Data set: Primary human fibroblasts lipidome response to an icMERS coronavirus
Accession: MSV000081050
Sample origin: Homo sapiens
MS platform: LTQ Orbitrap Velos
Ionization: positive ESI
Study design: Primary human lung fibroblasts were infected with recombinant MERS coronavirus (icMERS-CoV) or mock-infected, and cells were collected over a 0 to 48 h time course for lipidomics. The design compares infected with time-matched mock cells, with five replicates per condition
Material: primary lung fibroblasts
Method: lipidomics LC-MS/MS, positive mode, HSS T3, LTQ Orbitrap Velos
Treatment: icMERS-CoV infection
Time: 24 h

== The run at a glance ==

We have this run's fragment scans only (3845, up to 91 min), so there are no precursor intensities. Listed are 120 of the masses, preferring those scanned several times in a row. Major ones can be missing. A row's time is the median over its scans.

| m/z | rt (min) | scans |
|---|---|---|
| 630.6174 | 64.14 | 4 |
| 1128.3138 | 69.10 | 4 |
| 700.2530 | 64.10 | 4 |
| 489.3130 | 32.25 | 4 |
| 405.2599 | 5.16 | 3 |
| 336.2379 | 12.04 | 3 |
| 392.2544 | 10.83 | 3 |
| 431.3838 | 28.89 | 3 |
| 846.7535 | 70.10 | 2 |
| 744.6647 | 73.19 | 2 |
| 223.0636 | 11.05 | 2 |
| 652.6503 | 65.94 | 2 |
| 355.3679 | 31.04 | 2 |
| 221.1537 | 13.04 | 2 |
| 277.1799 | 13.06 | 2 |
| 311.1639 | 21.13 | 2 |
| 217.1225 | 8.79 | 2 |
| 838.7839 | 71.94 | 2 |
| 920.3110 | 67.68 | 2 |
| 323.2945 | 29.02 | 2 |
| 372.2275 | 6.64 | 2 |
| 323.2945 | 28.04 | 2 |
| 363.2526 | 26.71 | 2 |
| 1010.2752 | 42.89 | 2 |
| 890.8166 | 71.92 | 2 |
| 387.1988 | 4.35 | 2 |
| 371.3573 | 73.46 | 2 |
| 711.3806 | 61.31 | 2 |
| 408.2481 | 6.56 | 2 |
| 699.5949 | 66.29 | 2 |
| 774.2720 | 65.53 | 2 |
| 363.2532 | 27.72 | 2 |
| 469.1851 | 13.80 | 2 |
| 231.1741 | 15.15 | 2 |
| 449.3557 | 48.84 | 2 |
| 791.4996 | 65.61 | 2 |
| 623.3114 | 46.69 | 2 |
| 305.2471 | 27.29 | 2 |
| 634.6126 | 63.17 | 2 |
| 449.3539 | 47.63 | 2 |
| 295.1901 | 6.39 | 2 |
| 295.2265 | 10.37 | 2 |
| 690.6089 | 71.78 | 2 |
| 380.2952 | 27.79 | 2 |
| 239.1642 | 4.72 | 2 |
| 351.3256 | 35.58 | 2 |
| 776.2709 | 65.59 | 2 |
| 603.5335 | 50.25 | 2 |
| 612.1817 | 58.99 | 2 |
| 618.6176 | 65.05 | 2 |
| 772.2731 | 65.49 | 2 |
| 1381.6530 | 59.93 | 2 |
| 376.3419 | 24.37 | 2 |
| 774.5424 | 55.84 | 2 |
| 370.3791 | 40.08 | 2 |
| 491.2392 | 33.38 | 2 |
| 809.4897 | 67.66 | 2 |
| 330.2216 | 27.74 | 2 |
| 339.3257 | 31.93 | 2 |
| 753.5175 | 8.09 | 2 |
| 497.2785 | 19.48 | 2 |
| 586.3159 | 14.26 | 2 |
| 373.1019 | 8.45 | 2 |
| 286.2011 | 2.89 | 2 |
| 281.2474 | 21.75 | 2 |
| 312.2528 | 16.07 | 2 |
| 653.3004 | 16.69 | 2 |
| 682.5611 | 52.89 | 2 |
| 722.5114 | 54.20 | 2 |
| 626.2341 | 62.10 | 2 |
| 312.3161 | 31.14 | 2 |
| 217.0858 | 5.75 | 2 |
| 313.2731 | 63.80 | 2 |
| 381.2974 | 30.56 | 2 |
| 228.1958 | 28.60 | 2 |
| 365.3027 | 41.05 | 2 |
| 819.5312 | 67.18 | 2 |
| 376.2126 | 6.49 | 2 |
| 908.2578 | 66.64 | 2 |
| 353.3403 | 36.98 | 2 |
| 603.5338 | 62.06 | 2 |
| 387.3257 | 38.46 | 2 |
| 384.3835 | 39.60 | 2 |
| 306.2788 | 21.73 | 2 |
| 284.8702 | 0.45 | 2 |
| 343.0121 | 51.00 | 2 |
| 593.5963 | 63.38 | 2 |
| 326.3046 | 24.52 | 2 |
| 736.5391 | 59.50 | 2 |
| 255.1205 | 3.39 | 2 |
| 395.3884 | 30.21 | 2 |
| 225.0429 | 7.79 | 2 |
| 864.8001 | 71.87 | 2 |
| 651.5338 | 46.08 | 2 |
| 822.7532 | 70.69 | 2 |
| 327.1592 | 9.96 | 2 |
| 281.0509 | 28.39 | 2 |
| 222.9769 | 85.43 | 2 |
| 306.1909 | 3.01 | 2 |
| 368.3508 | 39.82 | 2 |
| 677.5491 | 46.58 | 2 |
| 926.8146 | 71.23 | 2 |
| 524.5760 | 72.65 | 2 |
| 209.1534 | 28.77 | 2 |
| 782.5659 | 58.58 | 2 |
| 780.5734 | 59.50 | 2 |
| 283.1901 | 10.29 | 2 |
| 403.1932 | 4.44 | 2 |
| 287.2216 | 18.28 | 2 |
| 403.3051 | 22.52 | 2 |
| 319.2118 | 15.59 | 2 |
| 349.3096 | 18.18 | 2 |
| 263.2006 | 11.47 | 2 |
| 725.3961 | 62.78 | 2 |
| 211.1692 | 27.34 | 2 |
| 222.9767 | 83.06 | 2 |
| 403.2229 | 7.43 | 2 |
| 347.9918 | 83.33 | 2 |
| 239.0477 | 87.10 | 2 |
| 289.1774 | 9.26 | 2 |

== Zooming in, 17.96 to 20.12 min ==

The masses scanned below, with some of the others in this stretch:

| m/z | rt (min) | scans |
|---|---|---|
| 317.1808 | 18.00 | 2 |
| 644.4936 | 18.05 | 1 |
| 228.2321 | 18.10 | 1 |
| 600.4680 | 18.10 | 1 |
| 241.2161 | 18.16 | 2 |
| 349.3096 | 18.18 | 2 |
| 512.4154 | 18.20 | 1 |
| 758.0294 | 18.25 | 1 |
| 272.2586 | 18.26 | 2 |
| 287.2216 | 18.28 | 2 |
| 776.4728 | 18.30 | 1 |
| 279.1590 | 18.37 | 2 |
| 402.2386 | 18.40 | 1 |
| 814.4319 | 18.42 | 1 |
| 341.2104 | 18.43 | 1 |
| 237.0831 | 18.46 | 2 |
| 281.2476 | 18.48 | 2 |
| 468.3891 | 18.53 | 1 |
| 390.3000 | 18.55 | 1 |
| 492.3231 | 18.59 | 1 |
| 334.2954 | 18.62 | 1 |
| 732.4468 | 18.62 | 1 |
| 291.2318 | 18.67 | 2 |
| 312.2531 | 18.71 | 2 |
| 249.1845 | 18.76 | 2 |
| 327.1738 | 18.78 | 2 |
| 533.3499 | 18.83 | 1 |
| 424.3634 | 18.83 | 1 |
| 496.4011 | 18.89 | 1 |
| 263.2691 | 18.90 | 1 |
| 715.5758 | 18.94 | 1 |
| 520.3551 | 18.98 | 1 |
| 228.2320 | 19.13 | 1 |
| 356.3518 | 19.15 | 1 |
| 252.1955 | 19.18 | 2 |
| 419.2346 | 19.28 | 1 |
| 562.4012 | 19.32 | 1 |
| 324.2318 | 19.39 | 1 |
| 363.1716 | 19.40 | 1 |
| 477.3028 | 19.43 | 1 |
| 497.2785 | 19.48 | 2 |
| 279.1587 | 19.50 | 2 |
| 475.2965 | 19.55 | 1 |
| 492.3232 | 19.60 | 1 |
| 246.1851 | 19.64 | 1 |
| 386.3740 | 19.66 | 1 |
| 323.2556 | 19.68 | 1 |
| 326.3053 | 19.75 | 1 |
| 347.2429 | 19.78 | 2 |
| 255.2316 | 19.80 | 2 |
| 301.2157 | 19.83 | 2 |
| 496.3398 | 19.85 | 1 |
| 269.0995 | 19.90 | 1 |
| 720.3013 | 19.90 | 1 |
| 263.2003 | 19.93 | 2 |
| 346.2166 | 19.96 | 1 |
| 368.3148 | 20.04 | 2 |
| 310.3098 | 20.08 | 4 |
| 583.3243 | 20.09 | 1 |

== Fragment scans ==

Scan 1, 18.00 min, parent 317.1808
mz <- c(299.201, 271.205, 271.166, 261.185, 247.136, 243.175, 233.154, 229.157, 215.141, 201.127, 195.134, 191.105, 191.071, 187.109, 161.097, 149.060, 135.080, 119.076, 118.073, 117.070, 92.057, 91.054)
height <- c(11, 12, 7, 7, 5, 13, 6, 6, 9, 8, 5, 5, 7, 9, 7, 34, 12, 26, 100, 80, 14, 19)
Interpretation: By mass alone: 117.070 C9H9+, 91.054 C7H7+.

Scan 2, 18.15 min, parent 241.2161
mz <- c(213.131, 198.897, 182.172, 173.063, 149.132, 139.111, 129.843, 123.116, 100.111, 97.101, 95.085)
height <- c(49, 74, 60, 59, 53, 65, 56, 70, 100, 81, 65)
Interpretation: Ion formula C15H29O2+; adduct and structure open. A better scan would help confirm this.

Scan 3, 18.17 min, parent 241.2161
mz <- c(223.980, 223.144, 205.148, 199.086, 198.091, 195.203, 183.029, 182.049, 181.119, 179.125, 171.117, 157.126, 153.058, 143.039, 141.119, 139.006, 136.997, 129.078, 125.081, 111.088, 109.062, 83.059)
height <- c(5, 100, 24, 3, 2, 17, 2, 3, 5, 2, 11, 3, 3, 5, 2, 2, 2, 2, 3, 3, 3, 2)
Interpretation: Ion formula C15H29O2+; adduct and structure open. A better scan would help confirm this. Some main peaks are unassigned, so the spectrum may be mixed.

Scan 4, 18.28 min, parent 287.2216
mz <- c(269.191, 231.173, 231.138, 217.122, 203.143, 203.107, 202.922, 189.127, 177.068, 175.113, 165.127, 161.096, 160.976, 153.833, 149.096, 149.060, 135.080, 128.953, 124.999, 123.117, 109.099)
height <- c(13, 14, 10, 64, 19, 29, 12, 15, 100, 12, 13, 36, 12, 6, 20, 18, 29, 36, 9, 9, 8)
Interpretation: Tentative composition C16H31O4+. Another ion of the same compound would help confirm this.

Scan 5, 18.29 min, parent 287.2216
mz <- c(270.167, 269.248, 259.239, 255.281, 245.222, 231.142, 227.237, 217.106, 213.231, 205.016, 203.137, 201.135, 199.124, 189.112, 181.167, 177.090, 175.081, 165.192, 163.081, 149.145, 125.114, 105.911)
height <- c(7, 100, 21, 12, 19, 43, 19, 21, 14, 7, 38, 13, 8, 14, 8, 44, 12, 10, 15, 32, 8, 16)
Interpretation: Tentative composition C16H31O4+. Some main peaks are unassigned, so the spectrum may be mixed.

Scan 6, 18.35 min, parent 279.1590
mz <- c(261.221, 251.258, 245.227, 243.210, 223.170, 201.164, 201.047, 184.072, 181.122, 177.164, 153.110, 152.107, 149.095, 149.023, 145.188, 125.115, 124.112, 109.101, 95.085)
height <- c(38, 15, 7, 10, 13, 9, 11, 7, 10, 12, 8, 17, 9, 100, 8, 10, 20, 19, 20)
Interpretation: C16H23O4+; most likely C16H22O4 as [M+H]+. No structure assigned. Class: Benzene and substituted derivatives.
Peaks:
201.164: C15H21+ (CH2O4 lost)
181.122: C11H17O2+ (C5H6O2 lost)
177.164: C13H21+
149.095: C10H13O+
149.023: C8H5O3+
109.101: C8H13+
95.085: C7H11+

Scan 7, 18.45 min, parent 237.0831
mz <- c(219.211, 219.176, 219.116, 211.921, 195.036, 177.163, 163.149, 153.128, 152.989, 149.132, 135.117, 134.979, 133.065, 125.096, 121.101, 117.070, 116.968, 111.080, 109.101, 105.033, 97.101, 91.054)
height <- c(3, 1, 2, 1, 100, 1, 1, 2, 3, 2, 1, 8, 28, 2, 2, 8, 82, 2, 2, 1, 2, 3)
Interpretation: Likely inorganic or metal-containing ion.

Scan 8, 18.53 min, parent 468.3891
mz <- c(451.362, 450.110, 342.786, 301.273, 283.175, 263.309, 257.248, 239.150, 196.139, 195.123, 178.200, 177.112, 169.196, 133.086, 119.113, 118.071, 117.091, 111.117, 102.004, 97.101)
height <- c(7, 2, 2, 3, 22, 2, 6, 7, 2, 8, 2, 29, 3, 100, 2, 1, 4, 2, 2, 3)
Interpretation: C24H54NO7+; most likely C24H50O7 as [M+NH4]+. No structure assigned. Class: Organooxygen compounds.
Peaks:
451.362: C24H51O7+ (NH3 lost)
283.175: C12H27O7+
257.248: C16H33O2+
239.150: C10H23O6+
195.123: C8H19O5+

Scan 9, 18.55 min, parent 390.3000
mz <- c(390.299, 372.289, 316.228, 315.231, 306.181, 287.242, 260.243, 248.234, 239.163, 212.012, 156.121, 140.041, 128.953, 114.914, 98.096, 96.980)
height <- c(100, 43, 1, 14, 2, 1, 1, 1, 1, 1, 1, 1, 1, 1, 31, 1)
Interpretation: C24H40NO3+; most likely C24H39NO3 as [M+H]+. No structure assigned.
Peaks:
390.299: C24H40NO3+ (precursor)
372.289: C24H38NO2+ (H2O lost)
315.231: C21H31O2+ (C3H9NO lost)
98.096: C6H12N+

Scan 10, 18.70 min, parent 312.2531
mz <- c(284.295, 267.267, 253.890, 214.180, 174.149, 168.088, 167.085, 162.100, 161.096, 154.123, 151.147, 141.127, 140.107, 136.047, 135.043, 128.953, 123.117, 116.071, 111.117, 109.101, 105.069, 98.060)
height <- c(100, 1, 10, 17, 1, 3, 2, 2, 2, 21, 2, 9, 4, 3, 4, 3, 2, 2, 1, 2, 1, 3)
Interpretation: By mass alone: 154.123 C9H16NO+, 141.127 C9H17O+.

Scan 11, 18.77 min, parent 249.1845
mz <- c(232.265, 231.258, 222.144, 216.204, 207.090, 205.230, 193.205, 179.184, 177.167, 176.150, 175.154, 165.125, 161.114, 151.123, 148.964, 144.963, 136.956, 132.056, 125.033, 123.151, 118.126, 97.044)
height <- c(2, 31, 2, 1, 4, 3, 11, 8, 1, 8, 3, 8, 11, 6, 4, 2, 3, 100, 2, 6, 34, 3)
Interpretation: C16H25O2+; most likely C16H24O2 as [M+H]+. No structure assigned. A better scan would help confirm this.
Peaks:
132.056: C9H8O+•

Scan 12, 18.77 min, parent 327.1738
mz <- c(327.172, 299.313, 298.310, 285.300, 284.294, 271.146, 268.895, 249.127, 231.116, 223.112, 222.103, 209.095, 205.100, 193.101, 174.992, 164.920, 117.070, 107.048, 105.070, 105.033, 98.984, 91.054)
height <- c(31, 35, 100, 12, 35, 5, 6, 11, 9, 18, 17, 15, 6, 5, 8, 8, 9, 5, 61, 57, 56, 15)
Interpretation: Precursor loses C6H6 to 249.127. By mass alone: 117.070 C9H9+, 105.070 C8H9+, 91.054 C7H7+.

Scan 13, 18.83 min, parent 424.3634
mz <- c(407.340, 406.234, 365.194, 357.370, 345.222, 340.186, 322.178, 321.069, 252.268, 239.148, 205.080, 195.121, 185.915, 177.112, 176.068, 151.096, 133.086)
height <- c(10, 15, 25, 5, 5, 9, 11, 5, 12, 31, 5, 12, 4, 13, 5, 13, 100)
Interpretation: [M+NH4]+ of C22H46O6; probably Laureth-5, CCCCCCCCCCCCOCCOCCOCCOCCOCCO or a near isomer. A better scan would help confirm this.
Peaks:
239.148: C10H23O6+
151.096: C6H15O4+

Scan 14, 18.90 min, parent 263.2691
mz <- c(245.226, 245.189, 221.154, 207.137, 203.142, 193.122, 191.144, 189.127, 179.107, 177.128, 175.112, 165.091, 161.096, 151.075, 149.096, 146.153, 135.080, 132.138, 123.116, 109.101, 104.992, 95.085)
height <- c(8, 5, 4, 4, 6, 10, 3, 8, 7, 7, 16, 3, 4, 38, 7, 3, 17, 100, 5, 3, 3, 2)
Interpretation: Ion formula C14H35N2O2+; adduct and structure open. A better scan would help confirm this.
Peaks:
132.138: C7H18NO+
123.116: C9H15+

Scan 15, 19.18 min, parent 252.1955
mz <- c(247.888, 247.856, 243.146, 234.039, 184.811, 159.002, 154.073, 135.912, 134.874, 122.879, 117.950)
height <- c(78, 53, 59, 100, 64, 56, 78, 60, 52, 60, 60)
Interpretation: Tentative composition C15H26NO2+.

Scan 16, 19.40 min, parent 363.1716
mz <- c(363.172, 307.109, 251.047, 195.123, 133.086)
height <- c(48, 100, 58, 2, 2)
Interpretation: C20H28O4P+; most likely C20H27O4P as [M+H]+. No structure assigned. Class: Organic phosphoric acids and derivatives.
Candidates for C20H27O4P [M+H]+, with the chance of each:
0.28 bis(4-tert-butylphenyl) hydrogen phosphate, CC(C)(C)c1ccc(OP(=O)(O)Oc2ccc(C(C)(C)C)cc2)cc1
0.08 bis(2-tert-butylphenyl) hydrogen phosphate, CC(C)(C)c1ccccc1OP(=O)(O)Oc1ccccc1C(C)(C)C
0.64 none of these
Peaks:
363.172: C20H28O4P+ (precursor)
307.109: C16H20O4P+ (C4H8 lost)
251.047: C12H12O4P+

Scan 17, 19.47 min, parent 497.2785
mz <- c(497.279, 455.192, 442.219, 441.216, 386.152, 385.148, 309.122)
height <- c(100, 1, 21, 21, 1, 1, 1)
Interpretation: Tentative composition C24H41N4O5S+. A better scan would help confirm this.

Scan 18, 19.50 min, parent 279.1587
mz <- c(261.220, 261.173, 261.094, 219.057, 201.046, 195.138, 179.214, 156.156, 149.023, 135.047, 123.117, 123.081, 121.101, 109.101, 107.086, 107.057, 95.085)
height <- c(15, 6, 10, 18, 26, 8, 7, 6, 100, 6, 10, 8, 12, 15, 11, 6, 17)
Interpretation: C16H23O4+; most likely C16H22O4 as [M+H]+. No structure assigned. Class: Benzene and substituted derivatives.
Candidates for C16H22O4 [M+H]+, with the chance of each:
0.13 Dibutyl phthalate, CCCCOC(=O)c1ccccc1C(=O)OCCCC
0.03 Diisobutyl phthalate, CC(C)COC(=O)c1ccccc1C(=O)OCC(C)C
0.84 none of these
Peaks:
195.138: C12H19O2+ (C4H4O2 lost)
149.023: C8H5O3+
123.117: C9H15+
123.081: C8H11O+
121.101: C9H13+
109.101: C8H13+
107.086: C8H11+
95.085: C7H11+

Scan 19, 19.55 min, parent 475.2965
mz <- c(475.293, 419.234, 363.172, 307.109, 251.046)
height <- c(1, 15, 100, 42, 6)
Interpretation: C28H44O4P+; most likely C28H43O4P as [M+H]+. No structure assigned.
Candidates for C28H43O4P [M+H]+, with the chance of each:
0.36 bis(2,4-ditert-butylphenyl) hydrogen phosphate, CC(C)(C)c1ccc(OP(=O)(O)Oc2ccc(C(C)(C)C)cc2C(C)(C)C)c(C(C)(C)C)c1
0.64 none of these
Peaks:
475.293: C28H44O4P+ (precursor)
419.234: C24H36O4P+ (C4H8 lost)
363.172: C20H28O4P+
307.109: C16H20O4P+
251.046: C12H12O4P+

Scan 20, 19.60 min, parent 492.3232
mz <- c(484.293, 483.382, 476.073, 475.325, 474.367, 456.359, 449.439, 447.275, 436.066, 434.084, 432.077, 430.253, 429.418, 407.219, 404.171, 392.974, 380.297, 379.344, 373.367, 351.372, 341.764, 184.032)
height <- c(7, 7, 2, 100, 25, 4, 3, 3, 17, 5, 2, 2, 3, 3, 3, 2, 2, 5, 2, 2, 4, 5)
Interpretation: Tentative composition C28H47NO4P+. Another ion of the same compound would help confirm this.

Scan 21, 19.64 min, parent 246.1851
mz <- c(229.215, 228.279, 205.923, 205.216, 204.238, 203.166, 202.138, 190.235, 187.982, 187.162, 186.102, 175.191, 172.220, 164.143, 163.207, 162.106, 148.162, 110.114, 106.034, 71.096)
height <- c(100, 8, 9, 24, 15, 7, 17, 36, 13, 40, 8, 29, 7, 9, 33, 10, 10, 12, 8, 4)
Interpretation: Tentative composition C16H24NO+. Some main peaks are unassigned, so the spectrum may be mixed.

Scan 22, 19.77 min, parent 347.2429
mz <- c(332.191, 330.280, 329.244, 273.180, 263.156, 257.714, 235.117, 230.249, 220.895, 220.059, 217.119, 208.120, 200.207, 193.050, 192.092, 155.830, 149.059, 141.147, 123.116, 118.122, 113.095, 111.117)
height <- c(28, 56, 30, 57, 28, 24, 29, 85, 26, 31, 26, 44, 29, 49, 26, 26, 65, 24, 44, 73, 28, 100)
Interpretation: By mass alone: 123.116 C9H15+, 118.122 C6H16NO+, 111.117 C8H15+.

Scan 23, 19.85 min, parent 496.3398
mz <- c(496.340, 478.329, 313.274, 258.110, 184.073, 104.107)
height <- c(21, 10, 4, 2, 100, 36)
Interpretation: lysophosphatidylcholine; LPC 16:0; C24H50NO7P; [M+H]+. Branching and the place of the chain on the backbone are not determined.
Peaks:
496.340: C24H51NO7P+ (precursor)
478.329: C24H49NO6P+ (H2O lost)
184.073: C5H15NO4P+
104.107: C5H14NO+

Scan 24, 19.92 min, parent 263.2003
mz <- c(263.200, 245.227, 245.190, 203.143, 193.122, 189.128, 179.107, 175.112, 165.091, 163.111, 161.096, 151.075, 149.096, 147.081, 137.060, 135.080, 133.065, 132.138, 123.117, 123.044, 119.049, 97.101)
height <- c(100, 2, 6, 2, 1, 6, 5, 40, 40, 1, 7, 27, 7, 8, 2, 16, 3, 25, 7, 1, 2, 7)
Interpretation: C17H27O2+; most likely C17H26O2 as [M+H]+. No structure assigned.
Peaks:
263.200: C17H27O2+ (precursor)
245.190: C17H25O+ (H2O lost)
203.143: C14H19O+ (C3H8O lost)
189.128: C13H17O+ (C4H10O lost)
179.107: C11H15O2+ (C6H12 lost)
175.112: C12H15O+ (C5H12O lost)
165.091: C10H13O2+ (C7H14 lost)
161.096: C11H13O+
151.075: C9H11O2+
149.096: C10H13O+
147.081: C10H11O+
137.060: C8H9O2+
135.080: C9H11O+
133.065: C9H9O+
123.117: C9H15+
119.049: C8H7O+
97.101: C7H13+

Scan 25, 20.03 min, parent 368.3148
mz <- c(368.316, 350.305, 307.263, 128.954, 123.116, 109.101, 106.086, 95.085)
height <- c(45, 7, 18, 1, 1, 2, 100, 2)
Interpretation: A weak lead: FA 18:2 amide of diethanolamine, C22H41NO3, [M+H]+.
Peaks:
368.316: C22H42NO3+ (precursor)
350.305: C22H40NO2+ (H2O lost)
307.263: C20H35O2+ (C2H7NO lost)
106.086: C4H12NO2+

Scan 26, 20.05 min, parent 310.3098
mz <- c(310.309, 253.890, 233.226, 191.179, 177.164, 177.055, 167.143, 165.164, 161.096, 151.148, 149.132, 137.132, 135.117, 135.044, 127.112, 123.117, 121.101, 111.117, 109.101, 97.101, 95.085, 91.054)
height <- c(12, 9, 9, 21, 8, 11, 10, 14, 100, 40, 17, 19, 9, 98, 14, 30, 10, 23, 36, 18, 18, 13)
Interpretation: Tentative composition C20H40NO+.
Peaks:
310.309: C20H40NO+ (precursor)
233.226: C17H29+
167.143: C11H19O+
165.164: C12H21+
151.148: C11H19+
149.132: C11H17+
137.132: C10H17+
135.117: C10H15+
127.112: C8H15O+
123.117: C9H15+
121.101: C9H13+
111.117: C8H15+
109.101: C8H13+
97.101: C7H13+
95.085: C7H11+
91.054: C7H7+

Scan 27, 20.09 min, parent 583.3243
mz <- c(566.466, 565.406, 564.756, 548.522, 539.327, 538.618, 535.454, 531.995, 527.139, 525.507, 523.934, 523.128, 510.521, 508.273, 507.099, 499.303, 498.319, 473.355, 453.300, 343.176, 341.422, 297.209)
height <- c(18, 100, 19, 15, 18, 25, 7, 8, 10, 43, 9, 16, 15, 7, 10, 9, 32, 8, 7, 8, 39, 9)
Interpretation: Tentative composition C32H48NaO8+. Some main peaks are unassigned, so the spectrum may be mixed.

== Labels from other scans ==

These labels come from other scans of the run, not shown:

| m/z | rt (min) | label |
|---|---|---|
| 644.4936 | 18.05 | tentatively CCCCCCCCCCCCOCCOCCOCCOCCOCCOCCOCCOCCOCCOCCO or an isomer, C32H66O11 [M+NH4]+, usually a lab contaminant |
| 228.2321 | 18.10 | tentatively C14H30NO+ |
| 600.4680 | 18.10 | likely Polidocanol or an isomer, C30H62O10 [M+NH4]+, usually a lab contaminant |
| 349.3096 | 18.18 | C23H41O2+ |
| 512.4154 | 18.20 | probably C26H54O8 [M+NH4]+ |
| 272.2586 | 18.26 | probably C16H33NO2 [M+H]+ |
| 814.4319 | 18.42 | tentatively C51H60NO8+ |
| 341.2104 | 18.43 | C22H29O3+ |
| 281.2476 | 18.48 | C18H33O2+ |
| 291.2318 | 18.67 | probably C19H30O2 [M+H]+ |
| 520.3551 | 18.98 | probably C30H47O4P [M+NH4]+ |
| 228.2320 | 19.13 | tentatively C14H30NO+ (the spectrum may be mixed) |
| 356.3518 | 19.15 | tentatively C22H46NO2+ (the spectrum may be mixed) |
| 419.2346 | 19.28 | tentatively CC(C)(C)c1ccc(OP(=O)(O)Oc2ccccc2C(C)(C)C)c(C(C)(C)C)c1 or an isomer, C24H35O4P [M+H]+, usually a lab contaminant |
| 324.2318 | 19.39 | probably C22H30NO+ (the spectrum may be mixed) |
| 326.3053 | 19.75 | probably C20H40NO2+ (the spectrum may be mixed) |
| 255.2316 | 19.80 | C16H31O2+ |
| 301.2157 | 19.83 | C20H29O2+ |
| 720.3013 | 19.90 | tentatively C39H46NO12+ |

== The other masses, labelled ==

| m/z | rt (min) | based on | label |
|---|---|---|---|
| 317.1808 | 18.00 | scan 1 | not assigned |
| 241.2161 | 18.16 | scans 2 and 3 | probably C15H29O2+ |
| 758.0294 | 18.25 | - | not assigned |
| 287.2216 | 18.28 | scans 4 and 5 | tentatively C16H31O4+ |
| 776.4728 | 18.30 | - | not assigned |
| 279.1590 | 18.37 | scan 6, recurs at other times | probably C16H22O4 [M+H]+ (perhaps background, or a peak's tail) |
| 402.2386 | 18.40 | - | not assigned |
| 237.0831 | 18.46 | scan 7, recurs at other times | probably an inorganic or metal-containing ion (perhaps background, or a peak's tail) |
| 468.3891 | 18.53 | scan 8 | probably C24H50O7 [M+NH4]+ |
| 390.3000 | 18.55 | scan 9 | probably C24H39NO3 [M+H]+ |
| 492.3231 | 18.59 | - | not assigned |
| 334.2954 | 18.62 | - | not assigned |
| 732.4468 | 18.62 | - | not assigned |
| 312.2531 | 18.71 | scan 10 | not assigned |
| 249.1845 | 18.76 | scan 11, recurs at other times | probably C16H24O2 [M+H]+ (perhaps background, or a peak's tail) |
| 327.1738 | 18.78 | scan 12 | not assigned |
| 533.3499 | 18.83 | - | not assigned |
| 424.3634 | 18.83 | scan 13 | likely Laureth-5 or an isomer, C22H46O6 [M+NH4]+, usually a lab contaminant |
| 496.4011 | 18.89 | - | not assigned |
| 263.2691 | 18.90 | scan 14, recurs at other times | probably C14H35N2O2+ (perhaps background, or a peak's tail) |
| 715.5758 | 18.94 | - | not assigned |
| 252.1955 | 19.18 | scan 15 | tentatively C15H26NO2+ |
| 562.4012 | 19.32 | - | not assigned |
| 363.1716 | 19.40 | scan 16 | probably C20H27O4P [M+H]+ |
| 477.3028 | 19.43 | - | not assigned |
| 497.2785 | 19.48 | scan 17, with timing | tentatively C24H41N4O5S+, though it may just be [M+Na]+ of the molecule that gives 475.2965 (C28H43O4P) |
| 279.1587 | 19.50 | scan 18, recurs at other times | probably C16H22O4 [M+H]+ (perhaps background, or a peak's tail) |
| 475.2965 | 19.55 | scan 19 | probably C28H43O4P [M+H]+ |
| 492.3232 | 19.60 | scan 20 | tentatively C28H47NO4P+ |
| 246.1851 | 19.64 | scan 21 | tentatively C16H24NO+ (the spectrum may be mixed) |
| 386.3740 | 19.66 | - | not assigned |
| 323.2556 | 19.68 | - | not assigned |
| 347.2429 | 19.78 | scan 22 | not assigned |
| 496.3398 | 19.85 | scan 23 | LPC 16:0, C24H50NO7P [M+H]+ |
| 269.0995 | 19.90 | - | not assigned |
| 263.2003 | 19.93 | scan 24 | probably C17H26O2 [M+H]+ |
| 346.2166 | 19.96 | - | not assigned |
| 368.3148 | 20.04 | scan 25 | tentatively FA 18:2 amide of diethanolamine, C22H41NO3 [M+H]+, usually a lab contaminant |
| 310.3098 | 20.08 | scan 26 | tentatively C20H40NO+ |
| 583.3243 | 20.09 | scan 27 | tentatively C32H48NaO8+ (the spectrum may be mixed) |